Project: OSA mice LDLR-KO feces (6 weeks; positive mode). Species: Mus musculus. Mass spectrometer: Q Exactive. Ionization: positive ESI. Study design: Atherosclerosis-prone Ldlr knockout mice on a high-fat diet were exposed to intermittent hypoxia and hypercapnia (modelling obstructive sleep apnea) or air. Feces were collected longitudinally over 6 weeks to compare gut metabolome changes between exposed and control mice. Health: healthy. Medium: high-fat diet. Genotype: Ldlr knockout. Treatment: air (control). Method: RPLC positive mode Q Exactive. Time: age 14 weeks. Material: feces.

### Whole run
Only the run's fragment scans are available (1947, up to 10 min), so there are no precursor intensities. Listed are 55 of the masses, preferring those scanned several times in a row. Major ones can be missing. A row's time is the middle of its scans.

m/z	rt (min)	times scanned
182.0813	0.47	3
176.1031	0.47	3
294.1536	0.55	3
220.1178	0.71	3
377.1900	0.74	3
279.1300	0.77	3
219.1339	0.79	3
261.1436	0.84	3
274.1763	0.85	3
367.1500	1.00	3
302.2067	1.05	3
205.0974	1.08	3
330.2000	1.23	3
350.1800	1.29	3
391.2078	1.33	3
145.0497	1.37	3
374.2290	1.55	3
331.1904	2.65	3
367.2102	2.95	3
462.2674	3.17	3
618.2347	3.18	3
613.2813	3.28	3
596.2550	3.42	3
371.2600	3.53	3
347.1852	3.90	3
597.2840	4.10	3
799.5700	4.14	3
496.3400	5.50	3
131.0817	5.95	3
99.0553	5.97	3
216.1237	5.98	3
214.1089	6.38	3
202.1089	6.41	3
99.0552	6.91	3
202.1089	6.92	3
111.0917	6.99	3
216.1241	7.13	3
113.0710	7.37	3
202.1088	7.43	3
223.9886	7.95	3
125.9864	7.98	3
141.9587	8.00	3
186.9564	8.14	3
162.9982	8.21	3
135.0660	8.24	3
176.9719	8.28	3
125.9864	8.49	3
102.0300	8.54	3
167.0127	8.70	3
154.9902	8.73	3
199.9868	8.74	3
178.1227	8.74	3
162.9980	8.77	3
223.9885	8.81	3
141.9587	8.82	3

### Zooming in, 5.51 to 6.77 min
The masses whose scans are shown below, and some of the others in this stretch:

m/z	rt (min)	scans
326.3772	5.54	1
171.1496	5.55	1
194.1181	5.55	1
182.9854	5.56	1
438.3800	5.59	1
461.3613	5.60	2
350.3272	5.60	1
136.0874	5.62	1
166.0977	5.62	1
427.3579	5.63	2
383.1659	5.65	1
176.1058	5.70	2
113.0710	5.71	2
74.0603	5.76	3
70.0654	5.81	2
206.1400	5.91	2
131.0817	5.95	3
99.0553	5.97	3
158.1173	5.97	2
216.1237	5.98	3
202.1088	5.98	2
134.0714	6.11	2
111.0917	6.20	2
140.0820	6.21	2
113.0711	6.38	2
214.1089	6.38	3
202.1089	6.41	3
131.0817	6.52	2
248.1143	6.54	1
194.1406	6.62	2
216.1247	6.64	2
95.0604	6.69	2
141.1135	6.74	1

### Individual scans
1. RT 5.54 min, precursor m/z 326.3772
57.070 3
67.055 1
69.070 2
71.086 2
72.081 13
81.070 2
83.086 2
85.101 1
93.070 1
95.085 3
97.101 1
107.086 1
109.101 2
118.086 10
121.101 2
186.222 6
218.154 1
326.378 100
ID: Ion formula probably C22H48N+. This scan alone may not settle the call.
Annotated peaks: 326.378 precursor; 186.222 C12H28N+; 97.101 C7H13+; 85.101 C6H13+; 83.086 C6H11+; 72.081 C4H10N+; 71.086 C5H11+; 69.070 C5H9+; 57.070 C4H9+

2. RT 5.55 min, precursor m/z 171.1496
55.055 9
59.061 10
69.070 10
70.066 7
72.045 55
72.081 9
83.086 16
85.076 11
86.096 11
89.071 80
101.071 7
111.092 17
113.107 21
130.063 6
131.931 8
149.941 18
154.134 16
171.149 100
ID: Tentatively 3-Cyclohexyl-1,1-dimethylurea, CN(C)C(=O)NC1CCCCC1 (C9H18N2O, [M+H]+).
Structure candidates for C9H18N2O [M+H]+, most likely first: 3-Cyclohexyl-1,1-dimethylurea, CN(C)C(=O)NC1CCCCC1, p=0.64; something else, p=0.36
Annotated peaks: 171.149 precursor; 113.107 C6H13N2+ loss of C3H6O; 111.092 C6H11N2+ loss of C3H8O; 101.071 C4H9N2O+ loss of C5H10; 89.071 C3H9N2O+ loss of C6H10; 86.096 C5H12N+ loss of C4H7NO; 85.076 C4H9N2+ loss of C5H10O; 83.086 C6H11+ loss of C3H8N2O; 72.081 C4H10N+ loss of C5H9NO; 72.045 C3H6NO+ loss of C6H13N; 70.066 C4H8N+; 69.070 C5H9+; 59.061 C2H7N2+; 55.055 C4H7+

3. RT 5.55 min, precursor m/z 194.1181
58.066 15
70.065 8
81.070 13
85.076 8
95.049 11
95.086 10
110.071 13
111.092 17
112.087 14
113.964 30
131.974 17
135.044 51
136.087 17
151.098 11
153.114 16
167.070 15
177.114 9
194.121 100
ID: Mass differences fit C3H9N to 135.044. Small ions: 95.086 C7H11+, 85.076 C4H9N2+, 81.070 C6H9+, 70.065 C4H8N+, 58.066 C3H8N+.

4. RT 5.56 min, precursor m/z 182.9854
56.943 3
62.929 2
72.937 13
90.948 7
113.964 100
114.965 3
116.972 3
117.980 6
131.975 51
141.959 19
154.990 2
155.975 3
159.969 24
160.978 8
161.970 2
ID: Likely inorganic or metal-containing ion.

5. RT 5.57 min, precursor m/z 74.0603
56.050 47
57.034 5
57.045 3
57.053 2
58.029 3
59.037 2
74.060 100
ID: Likely formula C3H7NO ([M+H]+, ion C3H8NO+).
Structure candidates for C3H7NO [M+H]+, most likely first: Aminoacetone, CC(=O)CN, p=0.42; Acetone oxime, CC(C)=NO, p=0.06; N-Methylacetamide, CNC(C)=O, p=0.03; 3-Aminopropanal, NCCC=O, p=0.03; something else, p=0.46
Annotated peaks: 74.060 precursor; 58.029 C2H4NO+ loss of CH4; 57.034 C3H5O+ loss of NH3; 56.050 C3H6N+ loss of H2O

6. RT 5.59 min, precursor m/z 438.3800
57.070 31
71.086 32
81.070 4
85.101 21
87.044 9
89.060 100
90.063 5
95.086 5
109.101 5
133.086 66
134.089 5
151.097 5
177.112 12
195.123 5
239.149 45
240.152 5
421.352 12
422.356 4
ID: Likely formula C23H48O6 ([M+NH4]+, ion C23H52NO6+). Class: Organooxygen compounds.
Annotated peaks: 421.352 C23H49O6+ loss of NH3; 239.149 C10H23O6+; 195.123 C8H19O5+; 151.097 C6H15O4+; 109.101 C8H13+; 95.086 C7H11+; 87.044 C4H7O2+; 85.101 C6H13+; 81.070 C6H9+; 71.086 C5H11+; 57.070 C4H9+

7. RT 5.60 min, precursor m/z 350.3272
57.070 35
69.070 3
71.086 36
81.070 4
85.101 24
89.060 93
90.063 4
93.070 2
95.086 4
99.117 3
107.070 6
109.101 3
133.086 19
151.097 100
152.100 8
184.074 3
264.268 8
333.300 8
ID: Tentatively 2-[2-(2-tridecoxyethoxy)ethoxy]ethanol, CCCCCCCCCCCCCOCCOCCOCCO or a related isomer (C19H40O4, [M+NH4]+). Class: Organooxygen compounds.
Annotated peaks: 333.300 C19H41O4+ loss of NH3; 264.268 C18H34N+; 151.097 C6H15O4+; 107.070 C4H11O3+; 85.101 C6H13+; 71.086 C5H11+; 57.070 C4H9+

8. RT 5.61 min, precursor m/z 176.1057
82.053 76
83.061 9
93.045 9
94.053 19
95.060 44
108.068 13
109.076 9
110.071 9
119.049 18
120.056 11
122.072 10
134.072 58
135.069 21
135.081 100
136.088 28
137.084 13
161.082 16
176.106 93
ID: Ion formula probably C11H14NO+. The call may need more than this one scan.

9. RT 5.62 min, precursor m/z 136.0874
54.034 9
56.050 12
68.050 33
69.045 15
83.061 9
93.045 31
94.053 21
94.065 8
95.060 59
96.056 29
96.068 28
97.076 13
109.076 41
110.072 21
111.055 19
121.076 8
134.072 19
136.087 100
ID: Ion formula probably C7H10N3+.
Annotated peaks: 136.087 precursor; 110.072 C5H8N3+ loss of C2H2; 109.076 C6H9N2+ loss of HCN; 97.076 C5H9N2+ loss of C2HN; 96.056 C4H6N3+ loss of C3H4; 95.060 C5H7N2+ loss of C2H3N; 94.065 C6H8N+ loss of CH2N2; 94.053 C5H6N2+•; 93.045 C5H5N2+ loss of C2H5N; 83.061 C4H7N2+ loss of C3H3N; 69.045 C3H5N2+ loss of C4H5N; 68.050 C4H6N+ loss of C3H4N2; 56.050 C3H6N+ loss of C4H4N2; 54.034 C3H4N+ loss of C4H6N2

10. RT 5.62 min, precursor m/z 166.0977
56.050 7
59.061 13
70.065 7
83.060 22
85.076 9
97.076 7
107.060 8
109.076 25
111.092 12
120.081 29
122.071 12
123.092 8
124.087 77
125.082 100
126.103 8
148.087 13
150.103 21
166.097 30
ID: Likely formula C8H11N3O ([M+H]+, ion C8H12N3O+). This scan alone may not settle the call.
Structure candidates for C8H11N3O [M+H]+, most likely first: N-(2,5-dimethylpyrimidin-4-yl)acetamide, CC(=O)Nc1nc(C)ncc1C (in silico), p=0.07; CC(=O)Nc1cnc(C)nc1C (in silico), p=0.03; CC(=O)Nc1nc(C)cnc1C (in silico), p=0.03; something else, p=0.87
Annotated peaks: 166.097 precursor; 148.087 C8H10N3+ loss of H2O; 124.087 C6H10N3+ loss of C2H2O; 123.092 C7H11N2+ loss of HNCO; 122.071 C6H8N3+ loss of C2H4O; 111.092 C6H11N2+ loss of C2HNO; 109.076 C6H9N2+ loss of C2H3NO; 107.060 C6H7N2+ loss of C2H5NO; 97.076 C5H9N2+ loss of C3H3NO; 85.076 C4H9N2+ loss of C4H3NO; 83.060 C4H7N2+ loss of C4H5NO; 70.065 C4H8N+ loss of C4H4N2O; 59.061 C2H7N2+; 56.050 C3H6N+

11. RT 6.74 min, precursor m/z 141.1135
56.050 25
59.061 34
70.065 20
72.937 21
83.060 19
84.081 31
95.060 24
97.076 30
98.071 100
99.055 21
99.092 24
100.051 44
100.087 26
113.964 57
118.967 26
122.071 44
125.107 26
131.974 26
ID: Likely formula C6H12N4 ([M+H]+, ion C6H13N4+).

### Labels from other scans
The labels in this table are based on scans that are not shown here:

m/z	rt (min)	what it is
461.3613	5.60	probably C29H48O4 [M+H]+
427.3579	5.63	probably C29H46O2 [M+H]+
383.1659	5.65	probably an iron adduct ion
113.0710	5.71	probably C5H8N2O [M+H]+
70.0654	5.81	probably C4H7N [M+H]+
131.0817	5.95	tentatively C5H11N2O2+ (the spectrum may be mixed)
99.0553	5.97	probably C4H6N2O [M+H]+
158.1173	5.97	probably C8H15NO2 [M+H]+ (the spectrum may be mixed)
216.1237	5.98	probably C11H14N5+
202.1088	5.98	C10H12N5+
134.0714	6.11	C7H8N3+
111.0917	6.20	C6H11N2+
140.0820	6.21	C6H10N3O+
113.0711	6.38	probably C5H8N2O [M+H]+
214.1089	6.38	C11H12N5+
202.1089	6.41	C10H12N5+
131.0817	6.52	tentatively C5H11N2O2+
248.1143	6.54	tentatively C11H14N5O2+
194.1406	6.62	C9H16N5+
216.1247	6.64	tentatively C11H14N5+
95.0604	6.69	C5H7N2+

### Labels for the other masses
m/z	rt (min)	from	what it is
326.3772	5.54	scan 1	tentatively C22H48N+
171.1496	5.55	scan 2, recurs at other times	tentatively 3-Cyclohexyl-1,1-dimethylurea, C9H18N2O [M+H]+ (perhaps background, or a peak's tail)
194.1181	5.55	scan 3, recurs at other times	not assigned (perhaps background, or a peak's tail)
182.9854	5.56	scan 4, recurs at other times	probably an inorganic or metal-containing ion (perhaps background, or a peak's tail)
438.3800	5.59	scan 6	probably C23H48O6 [M+NH4]+, in a PEG-type series, so probably a contaminant
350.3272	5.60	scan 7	tentatively 2-[2-(2-tridecoxyethoxy)ethoxy]ethanol or an isomer, C19H40O4 [M+NH4]+, usually a lab contaminant
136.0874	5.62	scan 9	tentatively C7H10N3+
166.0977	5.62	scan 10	probably C8H11N3O [M+H]+
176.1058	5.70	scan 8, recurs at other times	tentatively C11H14NO+ (perhaps background, or a peak's tail)
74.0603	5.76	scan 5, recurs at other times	probably C3H7NO [M+H]+ (perhaps background, or a peak's tail)
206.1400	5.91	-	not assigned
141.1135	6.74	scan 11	probably C6H12N4 [M+H]+